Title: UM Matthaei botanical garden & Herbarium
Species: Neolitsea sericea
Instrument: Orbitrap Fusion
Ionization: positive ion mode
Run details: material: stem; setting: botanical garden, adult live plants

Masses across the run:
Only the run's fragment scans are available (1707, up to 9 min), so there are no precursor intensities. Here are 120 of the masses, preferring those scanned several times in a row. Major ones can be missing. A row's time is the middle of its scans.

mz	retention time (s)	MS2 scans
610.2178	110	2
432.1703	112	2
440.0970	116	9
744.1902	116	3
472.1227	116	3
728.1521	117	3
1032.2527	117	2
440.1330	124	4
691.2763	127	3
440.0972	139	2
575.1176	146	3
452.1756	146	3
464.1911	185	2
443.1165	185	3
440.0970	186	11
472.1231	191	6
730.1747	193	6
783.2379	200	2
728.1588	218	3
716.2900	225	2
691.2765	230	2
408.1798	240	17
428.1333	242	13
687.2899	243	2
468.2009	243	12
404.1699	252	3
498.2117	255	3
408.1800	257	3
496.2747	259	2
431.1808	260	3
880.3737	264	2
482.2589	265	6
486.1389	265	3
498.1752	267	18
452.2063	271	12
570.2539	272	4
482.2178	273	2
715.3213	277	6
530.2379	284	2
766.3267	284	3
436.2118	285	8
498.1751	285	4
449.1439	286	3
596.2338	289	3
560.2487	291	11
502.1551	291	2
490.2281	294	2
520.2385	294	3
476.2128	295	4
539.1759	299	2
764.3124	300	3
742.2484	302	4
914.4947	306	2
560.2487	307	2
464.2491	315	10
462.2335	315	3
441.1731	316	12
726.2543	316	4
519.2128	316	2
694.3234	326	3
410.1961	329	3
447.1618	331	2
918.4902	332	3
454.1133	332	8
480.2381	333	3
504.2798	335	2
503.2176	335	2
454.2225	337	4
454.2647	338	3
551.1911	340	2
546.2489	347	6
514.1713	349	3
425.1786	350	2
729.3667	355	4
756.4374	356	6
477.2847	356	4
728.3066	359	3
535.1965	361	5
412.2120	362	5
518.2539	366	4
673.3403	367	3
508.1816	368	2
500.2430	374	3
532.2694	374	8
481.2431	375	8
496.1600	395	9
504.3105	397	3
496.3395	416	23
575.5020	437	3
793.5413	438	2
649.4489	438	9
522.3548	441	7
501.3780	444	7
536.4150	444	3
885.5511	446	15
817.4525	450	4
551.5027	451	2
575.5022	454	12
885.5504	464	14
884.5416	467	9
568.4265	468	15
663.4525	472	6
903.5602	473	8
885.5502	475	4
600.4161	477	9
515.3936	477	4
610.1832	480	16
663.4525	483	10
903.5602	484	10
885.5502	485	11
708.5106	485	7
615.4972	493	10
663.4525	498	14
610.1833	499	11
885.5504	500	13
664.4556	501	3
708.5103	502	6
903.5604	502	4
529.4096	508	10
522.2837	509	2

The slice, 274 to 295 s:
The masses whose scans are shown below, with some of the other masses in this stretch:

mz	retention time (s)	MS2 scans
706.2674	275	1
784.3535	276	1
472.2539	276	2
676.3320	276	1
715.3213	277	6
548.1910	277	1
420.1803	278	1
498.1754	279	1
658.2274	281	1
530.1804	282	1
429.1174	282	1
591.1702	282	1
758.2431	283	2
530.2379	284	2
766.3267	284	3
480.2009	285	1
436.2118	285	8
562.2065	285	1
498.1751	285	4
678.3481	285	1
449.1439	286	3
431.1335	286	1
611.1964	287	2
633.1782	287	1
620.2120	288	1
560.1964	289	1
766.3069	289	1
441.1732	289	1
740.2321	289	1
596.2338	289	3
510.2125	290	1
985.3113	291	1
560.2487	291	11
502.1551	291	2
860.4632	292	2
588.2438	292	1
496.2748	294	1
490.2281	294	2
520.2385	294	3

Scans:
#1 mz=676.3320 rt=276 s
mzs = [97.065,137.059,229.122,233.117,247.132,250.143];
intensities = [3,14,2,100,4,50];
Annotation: Candidate ion formulas, none certain: C35H50NO12+, score 0.66. Assuming C35H50NO12+: fragments: 250.143 C14H20NO3+, 233.117 C14H17O3+, 137.059 C8H9O2+.

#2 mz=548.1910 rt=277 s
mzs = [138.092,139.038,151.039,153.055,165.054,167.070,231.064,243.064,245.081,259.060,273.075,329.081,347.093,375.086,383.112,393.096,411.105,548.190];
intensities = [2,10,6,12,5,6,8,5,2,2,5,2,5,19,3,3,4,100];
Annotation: Best ion formula, uncertain: C30H30NO9+.
Annotated peaks: 138.092 = C8H12NO+ | 139.038 = C7H7O3+ | 151.039 = C8H7O3+ | 153.055 = C8H9O3+ | 165.054 = C9H9O3+ | 167.070 = C9H11O3+ | 231.064 = C13H11O4+ | 243.064 = C14H11O4+ | 245.081 = C14H13O4+ | 259.060 = C14H11O5+ | 273.075 = C15H13O5+ | 329.081 = C21H13O4+ | 375.086 = C22H15O6+ | 383.112 = C21H19O7+ | 393.096 = C22H17O7+ | 548.190 = C30H30NO9+ precursor

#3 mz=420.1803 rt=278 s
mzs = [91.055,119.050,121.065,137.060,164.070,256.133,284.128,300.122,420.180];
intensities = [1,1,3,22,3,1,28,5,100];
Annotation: Candidate ion formulas, none certain: C25H26NO5+, score 0.89. If right, neutral C25H25NO5, [M+H]+. Assuming C25H26NO5+: assigned ions: 300.122 C17H18NO4+, 284.128 C17H18NO3+, 164.070 C9H10NO2+, 137.060 C8H9O2+, 121.065 C8H9O+.

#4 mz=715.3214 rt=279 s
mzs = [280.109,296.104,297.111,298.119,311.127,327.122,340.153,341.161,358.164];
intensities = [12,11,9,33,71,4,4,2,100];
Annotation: The ion at 358.164 would be the monomer if this is a proton-bound dimer. Candidate ion formulas, none certain: C40H47N2O10+, score 0.19.

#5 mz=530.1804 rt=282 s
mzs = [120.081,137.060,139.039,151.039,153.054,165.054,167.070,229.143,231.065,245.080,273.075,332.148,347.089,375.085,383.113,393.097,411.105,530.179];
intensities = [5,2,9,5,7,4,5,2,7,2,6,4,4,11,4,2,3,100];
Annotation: Low-mass fragments fit 153.054 C8H9O3+, 139.039 C7H7O3+, 120.081 C8H10N+.

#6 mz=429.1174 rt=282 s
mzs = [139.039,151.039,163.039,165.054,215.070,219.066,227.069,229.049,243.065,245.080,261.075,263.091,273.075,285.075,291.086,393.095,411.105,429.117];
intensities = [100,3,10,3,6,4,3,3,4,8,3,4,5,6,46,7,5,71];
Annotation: The ion is C22H21O9+.
Annotated peaks: 139.039 = C7H7O3+ | 163.039 = C9H7O3+ | 215.070 = C13H11O3+ | 245.080 = C14H13O4+ | 263.091 = C14H15O5+ | 273.075 = C15H13O5+ | 285.075 = C16H13O5+ | 291.086 = C15H15O6+ | 393.095 = C22H17O7+ | 429.117 = C22H21O9+ precursor

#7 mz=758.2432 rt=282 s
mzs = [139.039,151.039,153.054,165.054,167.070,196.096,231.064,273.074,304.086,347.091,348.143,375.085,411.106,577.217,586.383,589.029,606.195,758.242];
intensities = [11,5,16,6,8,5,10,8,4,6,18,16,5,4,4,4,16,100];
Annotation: Low-mass fragments fit 153.054 C8H9O3+, 139.039 C7H7O3+.

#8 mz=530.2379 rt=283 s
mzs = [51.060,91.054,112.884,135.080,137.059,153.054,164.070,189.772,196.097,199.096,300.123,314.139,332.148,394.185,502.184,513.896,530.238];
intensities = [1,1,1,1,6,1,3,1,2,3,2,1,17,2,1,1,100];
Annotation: Best ion formula, uncertain: C28H36NO9+.
Annotated peaks: 91.054 = C7H7+ | 135.080 = C9H11O+ | 137.059 = C8H9O2+ | 153.054 = C8H9O3+ | 164.070 = C9H10NO2+ | 196.097 = C10H14NO3+ | 199.096 = C10H15O4+ | 300.123 = C17H18NO4+ | 314.139 = C18H20NO4+ | 332.148 = C18H22NO5+ | 394.185 = C20H28NO7+ | 530.238 = C28H36NO9+ precursor

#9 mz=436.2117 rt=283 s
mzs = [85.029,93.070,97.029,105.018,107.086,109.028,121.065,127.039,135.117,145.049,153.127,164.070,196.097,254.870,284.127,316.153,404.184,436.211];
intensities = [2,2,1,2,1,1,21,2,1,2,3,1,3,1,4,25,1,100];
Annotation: Likely formula C26H29NO5 ([M+H]+, ion C26H30NO5+).
Annotated peaks: 85.029 = C4H5O2+ | 93.070 = C7H9+ | 105.018 = C3H5O4+ | 109.028 = C6H5O2+ | 121.065 = C8H9O+ | 127.039 = C6H7O3+ | 135.117 = C10H15+ | 145.049 = C6H9O4+ | 153.127 = C10H17O+ | 164.070 = C9H10NO2+ | 196.097 = C10H14NO3+ | 284.127 = C17H18NO3+ | 316.153 = C18H22NO4+ | 436.211 = C26H30NO5+ precursor

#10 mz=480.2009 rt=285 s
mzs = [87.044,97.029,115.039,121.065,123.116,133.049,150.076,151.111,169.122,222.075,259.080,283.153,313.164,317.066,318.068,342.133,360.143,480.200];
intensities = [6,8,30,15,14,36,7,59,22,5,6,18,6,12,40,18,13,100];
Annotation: Level 4: C27H29NO7 | [M+H]+.
Annotated peaks: 87.044 = C4H7O2+ | 97.029 = C5H5O2+ | 115.039 = C5H7O3+ | 121.065 = C8H9O+ | 123.116 = C9H15+ | 133.049 = C5H9O4+ | 150.076 = C5H12NO4+ | 151.111 = C10H15O+ | 169.122 = C10H17O2+ | 222.075 = C11H12NO4+ | 259.080 = C11H15O7+ | 283.153 = C15H23O5+ | 317.066 = C16H13O7+ | 342.133 = C19H20NO5+ | 360.143 = C19H22NO6+ | 480.200 = C27H30NO7+ precursor

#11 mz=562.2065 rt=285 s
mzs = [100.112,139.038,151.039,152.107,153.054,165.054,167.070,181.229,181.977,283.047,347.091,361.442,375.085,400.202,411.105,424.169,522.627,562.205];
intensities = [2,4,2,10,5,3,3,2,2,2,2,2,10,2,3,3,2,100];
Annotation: Low-mass fragments fit 152.107 C9H14NO+, 139.038 C7H7O3+, 100.112 C6H14N+.

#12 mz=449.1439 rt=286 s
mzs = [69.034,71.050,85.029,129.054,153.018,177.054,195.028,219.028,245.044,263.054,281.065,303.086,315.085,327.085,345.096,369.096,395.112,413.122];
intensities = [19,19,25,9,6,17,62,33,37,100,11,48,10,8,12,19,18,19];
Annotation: The ion is C22H25O10+. Class: Flavonoids.
Annotated peaks: 69.034 = C4H5O+ | 71.050 = C4H7O+ | 85.029 = C4H5O2+ | 129.054 = C6H9O3+ | 153.018 = C7H5O4+ | 177.054 = C10H9O3+ | 195.028 = C9H7O5+ | 219.028 = C11H7O5+ | 245.044 = C13H9O5+ | 263.054 = C13H11O6+ | 281.065 = C13H13O7+ | 303.086 = C16H15O6+ | 315.085 = C17H15O6+ | 327.085 = C18H15O6+ | 345.096 = C18H17O7+ | 369.096 = C20H17O7+ | 395.112 = C22H19O7+ | 413.122 = C22H21O8+

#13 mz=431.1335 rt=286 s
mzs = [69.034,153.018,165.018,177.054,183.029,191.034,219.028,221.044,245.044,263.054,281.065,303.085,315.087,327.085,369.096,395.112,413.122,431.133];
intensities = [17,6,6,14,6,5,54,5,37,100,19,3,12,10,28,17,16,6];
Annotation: The ion is C22H23O9+. Class: Flavonoids.
Annotated peaks: 69.034 = C4H5O+ | 153.018 = C7H5O4+ | 165.018 = C8H5O4+ | 177.054 = C10H9O3+ | 183.029 = C8H7O5+ | 191.034 = C10H7O4+ | 219.028 = C11H7O5+ | 221.044 = C11H9O5+ | 245.044 = C13H9O5+ | 263.054 = C13H11O6+ | 281.065 = C13H13O7+ | 315.087 = C17H15O6+ | 327.085 = C18H15O6+ | 369.096 = C20H17O7+ | 395.112 = C22H19O7+ | 413.122 = C22H21O8+ | 431.133 = C22H23O9+ precursor

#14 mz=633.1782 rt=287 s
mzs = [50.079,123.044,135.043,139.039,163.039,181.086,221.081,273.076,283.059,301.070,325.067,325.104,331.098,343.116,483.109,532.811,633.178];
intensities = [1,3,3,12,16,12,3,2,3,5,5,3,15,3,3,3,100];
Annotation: Likely Neohesperidin, COc1ccc(C2CC(=O)c3c(O)cc(OC4OC(CO)C(O)C(O)C4OC4OC(C)C(O)C(O)C4O)cc3O2)cc1O or a close isomer (C28H34O15, [M+Na]+). Class: Flavonoids.
Annotated peaks: 123.044 = C7H7O2+ | 135.043 = C8H7O2+ | 139.039 = C7H7O3+ | 163.039 = C9H7O3+ | 181.086 = C10H13O3+ | 221.081 = C12H13O4+ | 273.076 = C15H13O5+ | 283.059 = C16H11O5+ | 301.070 = C16H13O6+ | 325.067 = C16H14NaO6+ | 325.104 = C17H18NaO5+ | 483.109 = C19H24NaO13+ | 633.178 = C28H34NaO15+ precursor

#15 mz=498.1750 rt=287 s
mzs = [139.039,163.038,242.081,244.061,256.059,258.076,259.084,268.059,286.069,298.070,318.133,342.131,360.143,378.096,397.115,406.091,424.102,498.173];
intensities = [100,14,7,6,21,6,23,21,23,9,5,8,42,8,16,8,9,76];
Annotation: Likely formula C26H27NO9 ([M+H]+, ion C26H28NO9+).
Annotated peaks: 139.039 = C7H7O3+ | 163.038 = C9H7O3+ | 242.081 = C14H12NO3+ | 244.061 = C13H10NO4+ | 256.059 = C14H10NO4+ | 258.076 = C14H12NO4+ | 259.084 = C14H13NO4+• | 268.059 = C15H10NO4+ | 298.070 = C16H12NO5+ | 318.133 = C17H20NO5+ | 360.143 = C19H22NO6+ | 378.096 = C21H16NO6+ | 397.115 = C21H19NO7+• | 424.102 = C22H18NO8+ | 498.173 = C26H28NO9+ precursor

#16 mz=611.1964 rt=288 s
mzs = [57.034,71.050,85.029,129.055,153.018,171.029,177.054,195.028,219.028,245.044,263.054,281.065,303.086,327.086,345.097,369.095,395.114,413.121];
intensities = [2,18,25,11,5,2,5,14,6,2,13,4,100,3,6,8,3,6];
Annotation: Appears at about the same time as scan 14, and together they fit one molecule, C28H34O15, as [M+Na]+ there and [M+H]+ here. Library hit: Neohesperidin; C28H34O15; [M+H]+; COc1ccc(C2CC(=O)c3c(O)cc(OC4OC(CO)C(O)C(O)C4OC4OC(C)C(O)C(O)C4O)cc3O2)cc1O. The isomer Hesperidin (COc1ccc(C2CC(=O)c3c(O)cc(OC4OC(COC5OC(C)C(O)C(O)C5O)C(O)C(O)C4O)cc3O2)cc1O) fits about as well. Class: Phenylpropanoids and polyketides > Flavonoids.
Annotated peaks: 57.034 = C3H5O+ | 71.050 = C4H7O+ | 85.029 = C4H5O2+ | 129.055 = C6H9O3+ | 153.018 = C7H5O4+ | 171.029 = C7H7O5+ | 177.054 = C10H9O3+ | 195.028 = C9H7O5+ | 219.028 = C11H7O5+ | 245.044 = C13H9O5+ | 263.054 = C13H11O6+ | 281.065 = C13H13O7+ | 303.086 = C16H15O6+ | 327.086 = C18H15O6+ | 345.097 = C18H17O7+ | 369.095 = C20H17O7+

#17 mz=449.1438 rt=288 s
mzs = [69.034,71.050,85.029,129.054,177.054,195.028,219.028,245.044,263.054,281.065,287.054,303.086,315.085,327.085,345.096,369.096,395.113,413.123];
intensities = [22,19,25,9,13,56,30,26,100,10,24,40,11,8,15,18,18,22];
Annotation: Likely formula C22H24O10 ([M+H]+, ion C22H25O10+). Class: Flavonoids.
Annotated peaks: 69.034 = C4H5O+ | 71.050 = C4H7O+ | 85.029 = C4H5O2+ | 129.054 = C6H9O3+ | 177.054 = C10H9O3+ | 195.028 = C9H7O5+ | 219.028 = C11H7O5+ | 245.044 = C13H9O5+ | 263.054 = C13H11O6+ | 281.065 = C13H13O7+ | 287.054 = C15H11O6+ | 303.086 = C16H15O6+ | 327.085 = C18H15O6+ | 345.096 = C18H17O7+ | 369.096 = C20H17O7+ | 395.113 = C22H19O7+ | 413.123 = C22H21O8+

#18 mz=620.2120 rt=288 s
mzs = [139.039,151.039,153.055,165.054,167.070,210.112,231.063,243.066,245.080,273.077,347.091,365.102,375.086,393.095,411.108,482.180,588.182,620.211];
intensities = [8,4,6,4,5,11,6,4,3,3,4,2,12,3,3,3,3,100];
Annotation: Low-mass fragments fit 153.055 C8H9O3+, 139.039 C7H7O3+.

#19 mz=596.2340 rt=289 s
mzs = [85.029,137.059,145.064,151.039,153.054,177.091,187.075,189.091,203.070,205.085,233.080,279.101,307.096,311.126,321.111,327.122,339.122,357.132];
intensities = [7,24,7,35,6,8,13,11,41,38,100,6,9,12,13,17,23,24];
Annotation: [M+NH4]+ of 8-Hydroxypinoresinol-acetat (C28H34O13); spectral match. COc1cc(C2OCC3(OC(C)=O)C(c4ccc(OC5OC(CO)C(O)C(O)C5O)c(OC)c4)OCC23)ccc1O Regioisomers cannot be ruled out by MS2. (Lignan glycosides).
Annotated peaks: 85.029 = C4H5O2+ | 137.059 = C8H9O2+ | 145.064 = C10H9O+ | 151.039 = C8H7O3+ | 153.054 = C8H9O3+ | 177.091 = C11H13O2+ | 187.075 = C12H11O2+ | 189.091 = C12H13O2+ | 203.070 = C12H11O3+ | 205.085 = C12H13O3+ | 233.080 = C13H13O4+ | 279.101 = C18H15O3+ | 307.096 = C19H15O4+ | 321.111 = C20H17O4+ | 327.122 = C19H19O5+ | 339.122 = C20H19O5+ | 357.132 = C20H21O6+

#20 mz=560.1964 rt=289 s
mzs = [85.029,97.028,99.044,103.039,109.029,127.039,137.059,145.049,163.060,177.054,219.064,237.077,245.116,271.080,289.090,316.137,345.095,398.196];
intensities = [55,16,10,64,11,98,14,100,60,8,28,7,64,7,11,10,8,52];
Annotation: The ion is C24H34NO14+. Class: Saccharolipids.
Annotated peaks: 85.029 = C4H5O2+ | 97.028 = C5H5O2+ | 99.044 = C5H7O2+ | 103.039 = C4H7O3+ | 109.029 = C6H5O2+ | 127.039 = C6H7O3+ | 137.059 = C8H9O2+ | 145.049 = C6H9O4+ | 163.060 = C6H11O5+ | 177.054 = C10H9O3+ | 219.064 = C12H11O4+ | 245.116 = C15H17O3+ | 271.080 = C12H15O7+

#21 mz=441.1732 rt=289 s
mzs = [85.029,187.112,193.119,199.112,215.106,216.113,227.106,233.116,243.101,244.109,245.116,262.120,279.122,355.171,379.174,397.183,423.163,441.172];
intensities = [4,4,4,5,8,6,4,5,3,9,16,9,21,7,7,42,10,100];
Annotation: Likely formula C19H30O10 ([M+Na]+, ion C19H30NaO10+). A better scan would help confirm this.
Annotated peaks: 85.029 = C4H5O2+ | 187.112 = C13H15O+ | 193.119 = C10H18NaO2+ | 199.112 = C14H15O+ | 215.106 = C14H15O2+ | 216.113 = C14H16O2+• | 227.106 = C15H15O2+ | 233.116 = C14H17O3+ | 279.122 = C15H19O5+ | 397.183 = C18H30NaO8+ | 423.163 = C19H28NaO9+ | 441.172 = C19H30NaO10+ precursor
Candidates for C19H30O10 [M+Na]+, with the chance of each: CC(C)C1=CC(OC2OC(COC(=O)CC(=O)O)C(O)C(O)C2O)C(C)(O)CC1, p=0.14 | C=CC(C)(O)CCC=C(C)COC1OC(COC(=O)CC(=O)O)C(O)C(O)C1O (in silico), p=0.04 | not listed, p=0.82

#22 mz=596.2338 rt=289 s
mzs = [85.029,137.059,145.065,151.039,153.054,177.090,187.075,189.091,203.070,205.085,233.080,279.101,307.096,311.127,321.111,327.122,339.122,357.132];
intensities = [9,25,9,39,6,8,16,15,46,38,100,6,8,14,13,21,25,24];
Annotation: Level 2: 8-Hydroxypinoresinol-acetat | C28H34O13 | [M+NH4]+ | COc1cc(C2OCC3(OC(C)=O)C(c4ccc(OC5OC(CO)C(O)C(O)C5O)c(OC)c4)OCC23)ccc1O Isomers are not excluded. Belongs to Lignan glycosides.
Annotated peaks: 85.029 = C4H5O2+ | 137.059 = C8H9O2+ | 145.065 = C10H9O+ | 151.039 = C8H7O3+ | 153.054 = C8H9O3+ | 177.090 = C11H13O2+ | 187.075 = C12H11O2+ | 189.091 = C12H13O2+ | 203.070 = C12H11O3+ | 205.085 = C12H13O3+ | 233.080 = C13H13O4+ | 279.101 = C18H15O3+ | 307.096 = C19H15O4+ | 311.127 = C19H19O4+ | 321.111 = C20H17O4+ | 327.122 = C19H19O5+ | 339.122 = C20H19O5+ | 357.132 = C20H21O6+

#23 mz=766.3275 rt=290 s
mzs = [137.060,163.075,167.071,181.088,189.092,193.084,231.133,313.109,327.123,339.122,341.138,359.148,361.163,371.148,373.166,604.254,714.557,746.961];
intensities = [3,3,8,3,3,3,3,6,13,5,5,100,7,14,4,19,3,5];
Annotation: Likely formula C37H48O16 ([M+NH4]+, ion C37H52NO16+). Class: 2-arylbenzofuran flavonoids.
Annotated peaks: 167.071 = C9H11O3+ | 327.123 = C19H19O5+ | 339.122 = C20H19O5+ | 341.138 = C20H21O5+ | 359.148 = C20H23O6+ | 361.163 = C20H25O6+ | 371.148 = C21H23O6+ | 604.254 = C34H38NO9+

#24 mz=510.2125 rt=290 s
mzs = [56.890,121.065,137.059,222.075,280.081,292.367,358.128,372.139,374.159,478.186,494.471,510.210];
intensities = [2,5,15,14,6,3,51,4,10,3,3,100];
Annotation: Low-mass fragments fit 121.065 C8H9O+. Candidate ion formulas, none certain: C28H32NO8+, score 0.46.

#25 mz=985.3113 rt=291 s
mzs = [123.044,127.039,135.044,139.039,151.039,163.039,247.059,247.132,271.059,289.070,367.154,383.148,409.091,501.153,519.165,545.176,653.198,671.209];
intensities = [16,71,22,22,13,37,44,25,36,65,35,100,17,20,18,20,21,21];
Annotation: Low-mass fragments fit 139.039 C7H7O3+, 127.039 C6H7O3+, 123.044 C7H7O2+.

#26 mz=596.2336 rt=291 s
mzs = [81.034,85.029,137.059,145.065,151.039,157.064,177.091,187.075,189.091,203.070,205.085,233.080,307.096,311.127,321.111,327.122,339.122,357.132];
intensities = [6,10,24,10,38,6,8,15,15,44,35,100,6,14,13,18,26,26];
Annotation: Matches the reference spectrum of 8-Hydroxypinoresinol-acetat. Formula C28H34O13, ion [M+NH4]+, structure COc1cc(C2OCC3(OC(C)=O)C(c4ccc(OC5OC(CO)C(O)C(O)C5O)c(OC)c4)OCC23)ccc1O. Stereochemistry is not determined. Class: Lignans, neolignans and related compounds / Lignan glycosides.
Annotated peaks: 81.034 = C5H5O+ | 85.029 = C4H5O2+ | 137.059 = C8H9O2+ | 145.065 = C10H9O+ | 151.039 = C8H7O3+ | 157.064 = C11H9O+ | 177.091 = C11H13O2+ | 187.075 = C12H11O2+ | 189.091 = C12H13O2+ | 203.070 = C12H11O3+ | 205.085 = C12H13O3+ | 233.080 = C13H13O4+ | 307.096 = C19H15O4+ | 311.127 = C19H19O4+ | 321.111 = C20H17O4+ | 327.122 = C19H19O5+ | 339.122 = C20H19O5+ | 357.132 = C20H21O6+

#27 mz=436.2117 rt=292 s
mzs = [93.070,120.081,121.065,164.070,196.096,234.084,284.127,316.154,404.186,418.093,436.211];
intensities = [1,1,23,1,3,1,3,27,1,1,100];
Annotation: Likely formula C26H29NO5 ([M+H]+, ion C26H30NO5+).
Annotated peaks: 121.065 = C8H9O+ | 164.070 = C9H10NO2+ | 196.096 = C10H14NO3+ | 284.127 = C17H18NO3+ | 316.154 = C18H22NO4+ | 404.186 = C25H26NO4+ | 436.211 = C26H30NO5+ precursor

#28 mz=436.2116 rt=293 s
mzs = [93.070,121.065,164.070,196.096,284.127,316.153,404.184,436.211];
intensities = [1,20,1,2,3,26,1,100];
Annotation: Likely formula C26H29NO5 ([M+H]+, ion C26H30NO5+).
Annotated peaks: 121.065 = C8H9O+ | 164.070 = C9H10NO2+ | 196.096 = C10H14NO3+ | 284.127 = C17H18NO3+ | 316.153 = C18H22NO4+ | 404.184 = C25H26NO4+ | 436.211 = C26H30NO5+ precursor

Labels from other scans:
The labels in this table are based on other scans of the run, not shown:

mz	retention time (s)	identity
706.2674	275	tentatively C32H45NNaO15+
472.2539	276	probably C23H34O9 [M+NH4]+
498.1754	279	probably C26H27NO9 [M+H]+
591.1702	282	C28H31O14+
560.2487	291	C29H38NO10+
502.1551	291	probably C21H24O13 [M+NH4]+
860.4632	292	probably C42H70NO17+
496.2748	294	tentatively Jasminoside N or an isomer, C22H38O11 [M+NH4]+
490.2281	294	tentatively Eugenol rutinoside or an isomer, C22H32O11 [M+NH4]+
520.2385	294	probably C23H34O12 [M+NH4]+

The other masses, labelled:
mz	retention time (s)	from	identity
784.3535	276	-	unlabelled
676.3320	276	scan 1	unlabelled
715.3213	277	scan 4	unlabelled
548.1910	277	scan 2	tentatively C30H30NO9+
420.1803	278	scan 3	unlabelled
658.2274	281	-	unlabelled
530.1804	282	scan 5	unlabelled
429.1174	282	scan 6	C22H21O9+
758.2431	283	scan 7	unlabelled
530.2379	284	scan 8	tentatively C28H36NO9+
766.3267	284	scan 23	probably C37H48O16 [M+NH4]+
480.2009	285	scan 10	probably C27H29NO7 [M+H]+
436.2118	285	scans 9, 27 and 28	probably C26H29NO5 [M+H]+
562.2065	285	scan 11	unlabelled
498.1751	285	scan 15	probably C26H27NO9 [M+H]+
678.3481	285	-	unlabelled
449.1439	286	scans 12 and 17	probably C22H24O10 [M+H]+
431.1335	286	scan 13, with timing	probably [M+H-H2O]+ of the molecule that gives 449.1439 (C22H24O10)
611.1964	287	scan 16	putatively Neohesperidin or an isomer, C28H34O15 [M+H]+
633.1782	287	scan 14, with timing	probably [M+Na]+ of the molecule that gives 611.1964 (putatively Neohesperidin or an isomer)
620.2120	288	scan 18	unlabelled
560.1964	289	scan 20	C24H34NO14+
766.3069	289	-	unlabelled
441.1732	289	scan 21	probably C19H30O10 [M+Na]+
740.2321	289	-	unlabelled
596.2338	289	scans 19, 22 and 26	putatively 8-Hydroxypinoresinol-acetat or an isomer, C28H34O13 [M+NH4]+
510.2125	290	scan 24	unlabelled
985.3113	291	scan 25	unlabelled
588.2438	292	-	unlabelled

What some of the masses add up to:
- At 286 s, 2 masses probably come from one molecule, C22H24O10: 449.1439 [M+H]+ and 431.1335 [M+H-H2O]+.
- At 287 s, 2 masses probably come from one molecule, putatively Neohesperidin or an isomer (C28H34O15): 611.1964 [M+H]+ and 633.1782 [M+Na]+.